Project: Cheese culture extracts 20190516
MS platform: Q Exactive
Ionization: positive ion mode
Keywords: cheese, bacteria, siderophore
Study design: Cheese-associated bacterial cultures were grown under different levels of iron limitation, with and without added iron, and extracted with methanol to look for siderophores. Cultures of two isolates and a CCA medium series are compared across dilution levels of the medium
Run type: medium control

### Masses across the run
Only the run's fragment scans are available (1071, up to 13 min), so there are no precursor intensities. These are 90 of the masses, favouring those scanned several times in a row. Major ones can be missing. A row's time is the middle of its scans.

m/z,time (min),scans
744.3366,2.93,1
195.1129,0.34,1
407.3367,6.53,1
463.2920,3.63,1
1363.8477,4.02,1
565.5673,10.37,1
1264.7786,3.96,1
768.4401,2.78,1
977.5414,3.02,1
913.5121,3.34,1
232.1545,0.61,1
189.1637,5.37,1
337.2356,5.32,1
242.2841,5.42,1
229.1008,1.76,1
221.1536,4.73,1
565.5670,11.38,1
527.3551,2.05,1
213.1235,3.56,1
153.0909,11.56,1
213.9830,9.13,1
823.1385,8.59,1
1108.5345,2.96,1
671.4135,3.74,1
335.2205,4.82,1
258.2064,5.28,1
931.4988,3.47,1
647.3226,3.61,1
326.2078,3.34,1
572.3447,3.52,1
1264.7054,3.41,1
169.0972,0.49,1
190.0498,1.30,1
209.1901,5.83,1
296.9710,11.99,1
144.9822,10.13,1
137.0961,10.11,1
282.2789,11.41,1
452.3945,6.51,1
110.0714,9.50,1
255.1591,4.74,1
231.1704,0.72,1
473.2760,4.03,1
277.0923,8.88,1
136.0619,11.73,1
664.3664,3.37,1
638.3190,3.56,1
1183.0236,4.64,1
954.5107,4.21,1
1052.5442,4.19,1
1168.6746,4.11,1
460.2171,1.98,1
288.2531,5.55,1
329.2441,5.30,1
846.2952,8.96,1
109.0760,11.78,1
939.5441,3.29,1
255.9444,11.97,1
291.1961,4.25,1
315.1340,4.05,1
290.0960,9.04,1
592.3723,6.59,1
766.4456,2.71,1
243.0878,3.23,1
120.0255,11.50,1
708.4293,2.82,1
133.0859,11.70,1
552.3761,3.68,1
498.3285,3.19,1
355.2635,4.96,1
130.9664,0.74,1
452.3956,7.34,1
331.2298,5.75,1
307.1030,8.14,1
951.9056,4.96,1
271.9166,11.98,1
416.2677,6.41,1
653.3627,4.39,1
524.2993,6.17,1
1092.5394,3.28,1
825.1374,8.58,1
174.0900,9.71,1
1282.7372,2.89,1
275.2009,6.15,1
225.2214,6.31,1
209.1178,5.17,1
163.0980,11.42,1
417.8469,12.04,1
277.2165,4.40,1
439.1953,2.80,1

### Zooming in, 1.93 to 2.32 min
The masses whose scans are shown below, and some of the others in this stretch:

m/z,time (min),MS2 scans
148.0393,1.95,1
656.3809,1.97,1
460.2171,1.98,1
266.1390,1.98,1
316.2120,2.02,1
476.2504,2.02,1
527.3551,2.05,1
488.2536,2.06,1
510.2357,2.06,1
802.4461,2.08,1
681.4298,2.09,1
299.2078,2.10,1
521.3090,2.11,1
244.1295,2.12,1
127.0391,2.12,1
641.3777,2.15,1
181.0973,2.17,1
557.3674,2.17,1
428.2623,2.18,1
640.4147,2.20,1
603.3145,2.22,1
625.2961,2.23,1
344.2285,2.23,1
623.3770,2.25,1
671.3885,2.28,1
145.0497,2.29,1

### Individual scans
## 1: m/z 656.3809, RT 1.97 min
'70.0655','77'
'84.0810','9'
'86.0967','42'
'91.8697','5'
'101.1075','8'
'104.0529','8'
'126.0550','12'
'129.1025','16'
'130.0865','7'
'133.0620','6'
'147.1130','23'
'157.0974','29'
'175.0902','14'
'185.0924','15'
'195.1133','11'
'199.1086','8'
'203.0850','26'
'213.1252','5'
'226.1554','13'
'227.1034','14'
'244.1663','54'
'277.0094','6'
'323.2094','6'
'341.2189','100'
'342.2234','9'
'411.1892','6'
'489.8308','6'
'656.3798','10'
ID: Small ions: 157.0974 C7H13N2O2+, 147.1130 C6H15N2O2+, 130.0865 C6H12NO2+, 129.1025 C6H13N2O+, 126.0550 C6H8NO2+, 101.1075 C5H13N2+, 86.0967 C5H12N+, 84.0810 C5H10N+, 70.0655 C4H8N+.

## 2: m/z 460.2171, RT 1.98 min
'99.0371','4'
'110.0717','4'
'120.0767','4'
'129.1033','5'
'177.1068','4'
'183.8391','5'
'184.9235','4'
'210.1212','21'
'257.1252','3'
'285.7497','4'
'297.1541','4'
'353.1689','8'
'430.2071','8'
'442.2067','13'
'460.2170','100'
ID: Likely formula C20H31N5O6 ([M+Na]+, ion C20H31N5NaO6+). (p = 0.90).
Fragment ions:
  m/z 460.2170 precursor
  m/z 442.2067 C20H29N5NaO5+
  m/z 430.2071 C19H29N5NaO5+
  m/z 353.1689 C15H26N2NaO6+
  m/z 297.1541 C11H22N4NaO4+
  m/z 257.1252 C10H17N4O4+
  m/z 210.1212 C8H17N3NaO2+
  m/z 129.1033 C6H13N2O+
  m/z 120.0767 C3H10N3O2+
  m/z 110.0717 C5H8N3+

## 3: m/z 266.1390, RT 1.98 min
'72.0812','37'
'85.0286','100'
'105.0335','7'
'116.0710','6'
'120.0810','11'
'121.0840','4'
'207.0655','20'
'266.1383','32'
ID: Ion formula C14H20NO4+; adduct and structure open. (p = 1.00).
Fragment ions:
  m/z 266.1383 precursor
  m/z 207.0655 C11H11O4+
  m/z 120.0810 C8H10N+
  m/z 116.0710 C5H10NO2+
  m/z 105.0335 C7H5O+
  m/z 85.0286 C4H5O2+
  m/z 72.0812 C4H10N+

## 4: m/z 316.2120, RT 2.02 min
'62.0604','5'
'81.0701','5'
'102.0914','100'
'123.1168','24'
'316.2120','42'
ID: Likely formula C16H29NO5 ([M+H]+, ion C16H30NO5+). (p = 0.91). Class: Fatty Acyls.
Fragment ions:
  m/z 316.2120 precursor
  m/z 123.1168 C9H15+
  m/z 102.0914 C5H12NO+
  m/z 81.0701 C6H9+
  m/z 62.0604 C2H8NO+
Ranked candidates for C16H29NO5 [M+H]+:
  0.11 COC(=O)CCC(=O)OCCN1C(C)(C)CC(O)CC1(C)C
  0.03 CC1(C)CC(OC(=O)CCCC(=O)O)CC(C)(C)N1CCO (in silico)
  0.03 COC(=O)CCC(=O)OC1CC(C)(C)N(CCO)C(C)(C)C1 (in silico)
  0.83 none of these

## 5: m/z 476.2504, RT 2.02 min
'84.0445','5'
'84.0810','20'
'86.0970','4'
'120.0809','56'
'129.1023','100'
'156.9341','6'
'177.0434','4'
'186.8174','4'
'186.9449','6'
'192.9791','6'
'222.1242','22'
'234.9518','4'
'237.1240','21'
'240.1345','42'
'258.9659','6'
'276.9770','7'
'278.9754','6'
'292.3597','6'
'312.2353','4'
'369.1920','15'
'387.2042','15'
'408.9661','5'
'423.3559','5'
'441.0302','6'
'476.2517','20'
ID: Ion formula C23H34N5O6+; adduct and structure open. (p = 0.98). Class: Polypeptides.
Fragment ions:
  m/z 476.2517 precursor
  m/z 369.1920 C20H25N4O3+
  m/z 240.1345 C11H18N3O3+
  m/z 237.1240 C12H17N2O3+
  m/z 222.1242 C11H16N3O2+
  m/z 129.1023 C6H13N2O+
  m/z 120.0809 C8H10N+
  m/z 86.0970 C5H12N+
  m/z 84.0810 C5H10N+
  m/z 84.0445 C4H6NO+

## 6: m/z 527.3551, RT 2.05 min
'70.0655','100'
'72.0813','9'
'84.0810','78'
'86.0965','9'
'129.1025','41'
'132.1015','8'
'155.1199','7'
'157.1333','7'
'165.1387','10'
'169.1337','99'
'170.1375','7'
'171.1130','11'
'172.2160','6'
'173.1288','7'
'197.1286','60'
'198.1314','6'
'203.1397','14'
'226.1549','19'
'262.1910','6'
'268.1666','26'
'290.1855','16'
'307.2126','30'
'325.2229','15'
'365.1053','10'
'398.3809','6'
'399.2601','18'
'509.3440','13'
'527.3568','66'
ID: Likely formula C25H46N6O6 ([M+H]+, ion C25H47N6O6+). (p = 0.99). Class: Polypeptides.
Fragment ions:
  m/z 527.3568 precursor
  m/z 509.3440 C25H45N6O5+
  m/z 399.2601 C19H35N4O5+
  m/z 325.2229 C16H29N4O3+
  m/z 290.1855 C14H22N6O+•
  m/z 268.1666 C13H22N3O3+
  m/z 262.1910 C15H24N3O+
  m/z 226.1549 C11H20N3O2+
  m/z 203.1397 C9H19N2O3+
  m/z 197.1286 C10H17N2O2+
  m/z 173.1288 C8H17N2O2+
  m/z 171.1130 C8H15N2O2+
  m/z 169.1337 C9H17N2O+
  m/z 165.1387 C10H17N2+
  m/z 157.1333 C8H17N2O+
  m/z 132.1015 C6H14NO2+
  m/z 129.1025 C6H13N2O+
  m/z 86.0965 C5H12N+
  m/z 84.0810 C5H10N+
  m/z 72.0813 C4H10N+
  m/z 70.0655 C4H8N+

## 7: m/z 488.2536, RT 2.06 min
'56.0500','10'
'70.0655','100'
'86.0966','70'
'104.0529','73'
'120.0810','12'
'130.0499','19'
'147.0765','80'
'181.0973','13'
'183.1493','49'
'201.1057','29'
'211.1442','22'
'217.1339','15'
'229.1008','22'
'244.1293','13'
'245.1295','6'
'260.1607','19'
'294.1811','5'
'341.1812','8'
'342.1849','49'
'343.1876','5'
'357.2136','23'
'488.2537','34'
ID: Likely formula C21H37N5O6S ([M+H]+, ion C21H38N5O6S+). (p = 0.99). Class: Polypeptides.
Fragment ions:
  m/z 488.2537 precursor
  m/z 357.2136 C16H29N4O5+
  m/z 342.1849 C16H28N3O3S+
  m/z 341.1812 C15H25N4O5+
  m/z 294.1811 C15H24N3O3+
  m/z 260.1607 C11H22N3O4+
  m/z 245.1295 C14H17N2O2+
  m/z 244.1293 C10H18N3O4+
  m/z 217.1339 C13H17N2O+
  m/z 211.1442 C11H19N2O2+
  m/z 201.1057 C9H17N2OS+
  m/z 183.1493 C10H19N2O+
  m/z 181.0973 C9H13N2O2+
  m/z 147.0765 C5H11N2O3+
  m/z 130.0499 C5H8NO3+
  m/z 120.0810 C8H10N+
  m/z 104.0529 C4H10NS+
  m/z 86.0966 C5H12N+
  m/z 70.0655 C4H8N+
  m/z 56.0500 C3H6N+
Ranked candidates for C21H37N5O6S [M+H]+:
  0.09 CCC(C)C(NC(=O)C1CCCN1C(=O)C(N)CCSC)C(=O)NC(CCC(N)=O)C(=O)O (in silico)
  0.03 CSCCC(N)C(=O)N1CCCC1C(=O)NC(CC(C)C)C(=O)NC(CCC(N)=O)C(=O)O (in silico)
  0.88 none of these

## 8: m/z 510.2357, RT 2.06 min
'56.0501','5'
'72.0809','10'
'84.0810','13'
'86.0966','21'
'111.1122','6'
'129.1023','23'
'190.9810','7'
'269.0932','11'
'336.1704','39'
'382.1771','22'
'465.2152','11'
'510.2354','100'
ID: Comes out with scan 7, and together they fit one molecule, C21H37N5O6S, as [M+H]+ there and [M+Na]+ here. That would make the ion C21H37N5NaO6S+.
Fragment ions:
  m/z 510.2354 precursor
  m/z 465.2152 C20H34N4NaO5S+
  m/z 190.9810 C4N4NaO4+
  m/z 129.1023 C6H13N2O+
  m/z 86.0966 C5H12N+
  m/z 84.0810 C5H10N+
  m/z 72.0809 C4H10N+
  m/z 56.0501 C3H6N+

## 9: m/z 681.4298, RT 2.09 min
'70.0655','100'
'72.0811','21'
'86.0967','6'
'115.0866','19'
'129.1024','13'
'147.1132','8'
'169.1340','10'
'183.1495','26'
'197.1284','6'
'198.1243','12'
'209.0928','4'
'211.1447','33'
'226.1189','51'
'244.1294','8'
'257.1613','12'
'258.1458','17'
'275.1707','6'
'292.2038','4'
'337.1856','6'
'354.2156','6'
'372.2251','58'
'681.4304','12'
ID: Likely formula C32H56N8O8 ([M+H]+, ion C32H57N8O8+). (p = 0.98).
Fragment ions:
  m/z 681.4304 precursor
  m/z 372.2251 C16H30N5O5+
  m/z 337.1856 C15H29O8+
  m/z 257.1613 C11H21N4O3+
  m/z 244.1294 C10H18N3O4+
  m/z 226.1189 C10H16N3O3+
  m/z 211.1447 C11H19N2O2+
  m/z 209.0928 C10H13N2O3+
  m/z 198.1243 C9H16N3O2+
  m/z 197.1284 C10H17N2O2+
  m/z 183.1495 C10H19N2O+
  m/z 169.1340 C9H17N2O+
  m/z 147.1132 C6H15N2O2+
  m/z 129.1024 C6H13N2O+
  m/z 115.0866 C5H11N2O+
  m/z 86.0967 C5H12N+
  m/z 72.0811 C4H10N+
  m/z 70.0655 C4H8N+
Ranked candidates for C32H56N8O8 [M+H]+:
  0.08 CC(C)CC(N)C(=O)N1CCCC1C(=O)NC(C(=O)N1CCCC1C(=O)NC(CCC(N)=O)C(=O)NC(CCCCN)C(=O)O)C(C)C
  0.03 CCC(C)C(NC(=O)C1CCCN1C(=O)C(N)C(C)C)C(=O)N1CCCC1C(=O)NC(CCC(N)=O)C(=O)NC(CCCCN)C(=O)O (in silico)
  0.89 none of these

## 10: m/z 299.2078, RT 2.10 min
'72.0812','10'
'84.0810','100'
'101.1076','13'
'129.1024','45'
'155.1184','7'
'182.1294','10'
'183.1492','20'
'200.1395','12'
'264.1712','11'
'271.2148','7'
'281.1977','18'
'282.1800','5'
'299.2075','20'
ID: Ion formula C14H27N4O3+; adduct and structure open. (p = 0.98).
Fragment ions:
  m/z 299.2075 precursor
  m/z 281.1977 C14H25N4O2+
  m/z 264.1712 C14H22N3O2+
  m/z 200.1395 C9H18N3O2+
  m/z 183.1492 C10H19N2O+
  m/z 182.1294 C9H16N3O+
  m/z 155.1184 C8H15N2O+
  m/z 129.1024 C6H13N2O+
  m/z 101.1076 C5H13N2+
  m/z 84.0810 C5H10N+
  m/z 72.0812 C4H10N+
Ranked candidates for C14H28N4O4 [M+H-H2O]+:
  0.10 Lys-Ala-Val, CC(NC(=O)C(N)CCCCN)C(=O)NC(C(=O)O)C(C)C
  0.90 none of these

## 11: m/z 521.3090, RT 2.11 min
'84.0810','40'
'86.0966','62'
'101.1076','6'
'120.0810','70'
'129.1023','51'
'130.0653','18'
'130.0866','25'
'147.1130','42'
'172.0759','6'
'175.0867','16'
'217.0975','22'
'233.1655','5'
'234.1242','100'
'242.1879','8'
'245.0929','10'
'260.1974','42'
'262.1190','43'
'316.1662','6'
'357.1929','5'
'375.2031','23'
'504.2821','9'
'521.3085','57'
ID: Small ions: 147.1130 C6H15N2O2+, 130.0866 C6H12NO2+, 130.0653 C9H8N+, 129.1023 C6H13N2O+, 120.0810 C8H10N+, 101.1076 C5H13N2+, 86.0966 C5H12N+, 84.0810 C5H10N+. Formula candidates: C25H41N6O6+, score 0.39.

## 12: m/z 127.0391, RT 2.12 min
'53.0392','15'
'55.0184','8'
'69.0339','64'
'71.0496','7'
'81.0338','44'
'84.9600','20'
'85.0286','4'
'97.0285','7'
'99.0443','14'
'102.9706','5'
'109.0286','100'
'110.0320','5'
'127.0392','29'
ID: Ion formula C6H7O3+; adduct and structure open. (p = 1.00).
Fragment ions:
  m/z 127.0392 precursor
  m/z 109.0286 C6H5O2+
  m/z 99.0443 C5H7O2+
  m/z 97.0285 C5H5O2+
  m/z 85.0286 C4H5O2+
  m/z 81.0338 C5H5O+
  m/z 71.0496 C4H7O+
  m/z 69.0339 C4H5O+
  m/z 55.0184 C3H3O+
  m/z 53.0392 C4H5+

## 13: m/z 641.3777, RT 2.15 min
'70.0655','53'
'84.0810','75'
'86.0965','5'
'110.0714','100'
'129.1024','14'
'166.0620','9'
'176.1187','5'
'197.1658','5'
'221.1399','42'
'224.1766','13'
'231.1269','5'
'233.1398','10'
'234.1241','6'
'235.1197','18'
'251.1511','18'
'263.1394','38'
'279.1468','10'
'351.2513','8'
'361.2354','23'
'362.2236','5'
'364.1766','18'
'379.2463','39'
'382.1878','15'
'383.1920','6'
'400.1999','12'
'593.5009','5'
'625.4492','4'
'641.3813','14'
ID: [M+H]+ of C32H48N8O6; a weak lead is CCC(C)C(NC(=O)C(N)CCCCN)C(=O)NC(Cc1cnc[nH]1)C(=O)N1CCCC1C(=O)NC(Cc1ccccc1)C(=O)O or something close to it. (p = 0.52).
Fragment ions:
  m/z 641.3813 precursor
  m/z 400.1999 C22H28N2O5+•
  m/z 382.1878 C20H24N5O3+
  m/z 379.2463 C18H31N6O3+
  m/z 362.2236 C23H28N3O+
  m/z 361.2354 C18H29N6O2+
  m/z 351.2513 C17H31N6O2+
  m/z 279.1468 C15H21NO4+•
  m/z 263.1394 C14H19N2O3+
  m/z 251.1511 C12H19N4O2+
  m/z 235.1197 C11H15N4O2+
  m/z 234.1241 C12H16N3O2+
  m/z 233.1398 C12H17N4O+
  m/z 224.1766 C12H22N3O+
  m/z 197.1658 C11H21N2O+
  m/z 176.1187 C10H14N3+
  m/z 166.0620 C7H8N3O2+
  m/z 129.1024 C6H13N2O+
  m/z 110.0714 C5H8N3+
  m/z 86.0965 C5H12N+
  m/z 84.0810 C5H10N+
  m/z 70.0655 C4H8N+
Ranked candidates for C32H48N8O6 [M+H]+:
  0.24 CCC(C)C(NC(=O)C(N)CCCCN)C(=O)NC(Cc1cnc[nH]1)C(=O)N1CCCC1C(=O)NC(Cc1ccccc1)C(=O)O
  0.04 CC(C)CC(NC(=O)C(N)CCCCN)C(=O)NC(Cc1cnc[nH]1)C(=O)N1CCCC1C(=O)NC(Cc1ccccc1)C(=O)O (in silico)
  0.72 none of these

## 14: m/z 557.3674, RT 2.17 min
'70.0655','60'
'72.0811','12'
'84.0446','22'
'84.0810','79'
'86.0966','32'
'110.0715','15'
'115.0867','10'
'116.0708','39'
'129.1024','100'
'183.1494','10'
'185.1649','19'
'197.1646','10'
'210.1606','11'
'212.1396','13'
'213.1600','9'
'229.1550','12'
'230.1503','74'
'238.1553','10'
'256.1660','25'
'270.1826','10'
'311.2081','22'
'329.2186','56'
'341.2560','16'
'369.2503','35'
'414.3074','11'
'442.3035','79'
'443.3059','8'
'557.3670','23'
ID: [M+H]+ of C26H48N6O7; a weak lead is CCC(C)C(NC(=O)C(NC(=O)C(CCCCN)NC(=O)C(N)C(C)O)C(C)C)C(=O)N1CCCC1C(=O)O or something close to it. (p = 0.51).
Fragment ions:
  m/z 557.3670 precursor
  m/z 442.3035 C21H40N5O5+
  m/z 414.3074 C20H40N5O4+
  m/z 369.2503 C18H33N4O4+
  m/z 341.2560 C17H33N4O3+
  m/z 329.2186 C15H29N4O4+
  m/z 311.2081 C15H27N4O3+
  m/z 256.1660 C12H22N3O3+
  m/z 238.1553 C12H20N3O2+
  m/z 230.1503 C10H20N3O3+
  m/z 229.1550 C11H21N2O3+
  m/z 213.1600 C11H21N2O2+
  m/z 212.1396 C10H18N3O2+
  m/z 210.1606 C11H20N3O+
  m/z 197.1646 C11H21N2O+
  m/z 185.1649 C10H21N2O+
  m/z 183.1494 C10H19N2O+
  m/z 129.1024 C6H13N2O+
  m/z 116.0708 C5H10NO2+
  m/z 115.0867 C5H11N2O+
  m/z 110.0715 C5H8N3+
  m/z 86.0966 C5H12N+
  m/z 84.0810 C5H10N+
  m/z 84.0446 C4H6NO+
  m/z 72.0811 C4H10N+
  m/z 70.0655 C4H8N+
Ranked candidates for C26H48N6O7 [M+H]+:
  0.14 CCC(C)C(NC(=O)C(NC(=O)C(CCCCN)NC(=O)C(N)C(C)O)C(C)C)C(=O)N1CCCC1C(=O)O
  0.86 none of these

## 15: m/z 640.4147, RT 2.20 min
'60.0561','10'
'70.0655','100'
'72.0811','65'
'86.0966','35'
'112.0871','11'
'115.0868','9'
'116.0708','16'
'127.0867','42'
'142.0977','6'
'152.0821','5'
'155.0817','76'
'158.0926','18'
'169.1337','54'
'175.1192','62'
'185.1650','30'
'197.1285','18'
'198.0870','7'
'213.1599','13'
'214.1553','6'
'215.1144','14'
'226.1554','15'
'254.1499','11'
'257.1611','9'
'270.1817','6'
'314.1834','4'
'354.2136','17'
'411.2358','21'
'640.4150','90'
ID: Small ions: 169.1337 C9H17N2O+, 158.0926 C6H12N3O2+, 155.0817 C7H11N2O2+, 142.0977 C6H12N3O+, 127.0867 C6H11N2O+, 116.0708 C5H10NO2+, 115.0868 C5H11N2O+, 112.0871 C5H10N3+, 86.0966 C5H12N+, 72.0811 C4H10N+, 70.0655 C4H8N+.

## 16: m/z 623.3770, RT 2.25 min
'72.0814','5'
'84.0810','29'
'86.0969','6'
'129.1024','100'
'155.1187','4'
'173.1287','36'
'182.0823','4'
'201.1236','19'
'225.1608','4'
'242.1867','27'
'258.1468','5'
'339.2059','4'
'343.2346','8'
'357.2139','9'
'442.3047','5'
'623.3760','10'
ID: Likely formula C30H50N6O8 ([M+H]+, ion C30H51N6O8+). (p = 0.76).
Fragment ions:
  m/z 623.3760 precursor
  m/z 357.2139 C16H29N4O5+
  m/z 343.2346 C16H31N4O4+
  m/z 242.1867 C12H24N3O2+
  m/z 225.1608 C12H21N2O2+
  m/z 201.1236 C9H17N2O3+
  m/z 182.0823 C9H12NO3+
  m/z 173.1287 C8H17N2O2+
  m/z 155.1187 C8H15N2O+
  m/z 129.1024 C6H13N2O+
  m/z 86.0969 C5H12N+
  m/z 84.0810 C5H10N+
  m/z 72.0814 C4H10N+

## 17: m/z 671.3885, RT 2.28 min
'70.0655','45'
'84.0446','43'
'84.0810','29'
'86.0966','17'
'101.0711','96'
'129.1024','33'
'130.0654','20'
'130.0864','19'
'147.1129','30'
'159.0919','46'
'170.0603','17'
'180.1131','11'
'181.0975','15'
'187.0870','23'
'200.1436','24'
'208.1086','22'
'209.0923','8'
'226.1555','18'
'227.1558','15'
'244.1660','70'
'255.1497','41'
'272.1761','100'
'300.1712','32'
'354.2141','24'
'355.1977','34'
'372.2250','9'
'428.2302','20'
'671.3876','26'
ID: Likely formula C33H50N8O7 ([M+H]+, ion C33H51N8O7+). (p = 0.98). Class: Polypeptides.
Fragment ions:
  m/z 671.3876 precursor
  m/z 428.2302 C22H30N5O4+
  m/z 372.2250 C16H30N5O5+
  m/z 355.1977 C16H27N4O5+
  m/z 354.2141 C16H28N5O4+
  m/z 300.1712 C17H22N3O2+
  m/z 272.1761 C16H22N3O+
  m/z 255.1497 C16H19N2O+
  m/z 244.1660 C11H22N3O3+
  m/z 226.1555 C11H20N3O2+
  m/z 209.0923 C10H13N2O3+
  m/z 208.1086 C10H14N3O2+
  m/z 200.1436 C14H18N+
  m/z 187.0870 C11H11N2O+
  m/z 181.0975 C9H13N2O2+
  m/z 180.1131 C9H14N3O+
  m/z 170.0603 C11H8NO+
  m/z 159.0919 C10H11N2+
  m/z 147.1129 C6H15N2O2+
  m/z 130.0864 C6H12NO2+
  m/z 130.0654 C9H8N+
  m/z 129.1024 C6H13N2O+
  m/z 101.0711 C4H9N2O+
  m/z 86.0966 C5H12N+
  m/z 84.0810 C5H10N+
  m/z 84.0446 C4H6NO+
  m/z 70.0655 C4H8N+

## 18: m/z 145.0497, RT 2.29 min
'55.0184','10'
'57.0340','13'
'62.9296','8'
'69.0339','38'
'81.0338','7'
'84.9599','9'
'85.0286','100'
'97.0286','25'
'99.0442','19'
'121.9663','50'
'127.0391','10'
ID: Ion formula C6H9O4+; adduct and structure open. (p = 1.00).
Fragment ions:
  m/z 127.0391 C6H7O3+
  m/z 99.0442 C5H7O2+
  m/z 97.0286 C5H5O2+
  m/z 85.0286 C4H5O2+
  m/z 81.0338 C5H5O+
  m/z 69.0339 C4H5O+
  m/z 57.0340 C3H5O+
  m/z 55.0184 C3H3O+

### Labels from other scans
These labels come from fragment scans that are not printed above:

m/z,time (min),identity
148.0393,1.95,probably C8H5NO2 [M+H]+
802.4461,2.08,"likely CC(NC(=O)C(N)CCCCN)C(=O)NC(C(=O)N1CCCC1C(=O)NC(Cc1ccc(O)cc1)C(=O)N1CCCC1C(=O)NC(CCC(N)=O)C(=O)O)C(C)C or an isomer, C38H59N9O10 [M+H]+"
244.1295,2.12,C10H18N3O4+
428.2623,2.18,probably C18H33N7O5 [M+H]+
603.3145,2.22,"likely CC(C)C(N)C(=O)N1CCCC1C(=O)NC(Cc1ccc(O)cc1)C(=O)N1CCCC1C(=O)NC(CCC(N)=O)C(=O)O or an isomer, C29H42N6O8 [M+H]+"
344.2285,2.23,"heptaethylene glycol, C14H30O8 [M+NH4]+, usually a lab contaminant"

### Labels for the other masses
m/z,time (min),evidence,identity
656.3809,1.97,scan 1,unassigned
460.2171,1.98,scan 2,probably C20H31N5O6 [M+Na]+
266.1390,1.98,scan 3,C14H20NO4+
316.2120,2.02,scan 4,probably C16H29NO5 [M+H]+
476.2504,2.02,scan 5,C23H34N5O6+
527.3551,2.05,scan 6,probably C25H46N6O6 [M+H]+
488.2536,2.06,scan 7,probably C21H37N5O6S [M+H]+
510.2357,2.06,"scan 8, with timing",probably [M+Na]+ of the molecule that gives 488.2536 (C21H37N5O6S)
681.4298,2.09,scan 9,probably C32H56N8O8 [M+H]+
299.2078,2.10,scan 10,C14H27N4O3+
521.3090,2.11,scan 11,unassigned
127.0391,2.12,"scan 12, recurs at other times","C6H7O3+ (perhaps background, or a peak's tail)"
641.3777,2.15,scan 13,"tentatively CCC(C)C(NC(=O)C(N)CCCCN)C(=O)NC(Cc1cnc[nH]1)C(=O)N1CCCC1C(=O)NC(Cc1ccccc1)C(=O)O or an isomer, C32H48N8O6 [M+H]+"
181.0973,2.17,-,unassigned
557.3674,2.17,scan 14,"tentatively CCC(C)C(NC(=O)C(NC(=O)C(CCCCN)NC(=O)C(N)C(C)O)C(C)C)C(=O)N1CCCC1C(=O)O or an isomer, C26H48N6O7 [M+H]+"
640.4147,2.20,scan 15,unassigned
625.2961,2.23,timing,probably [M+Na]+ of the molecule that gives 603.3145 (C29H42N6O8)
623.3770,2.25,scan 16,probably C30H50N6O8 [M+H]+
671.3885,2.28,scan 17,probably C33H50N8O7 [M+H]+
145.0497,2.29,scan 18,C6H9O4+

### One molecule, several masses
- At 2.06 min, 2 masses probably come from one molecule, C21H37N5O6S: 488.2536 [M+H]+ and 510.2357 [M+Na]+.
- At 2.22 min, 2 masses probably come from one molecule, likely CC(C)C(N)C(=O)N1CCCC1C(=O)NC(Cc1ccc(O)cc1)C(=O)N1CCCC1C(=O)NC(CCC(N)=O)C(=O)O or an isomer (C29H42N6O8): 603.3145 [M+H]+ and 625.2961 [M+Na]+.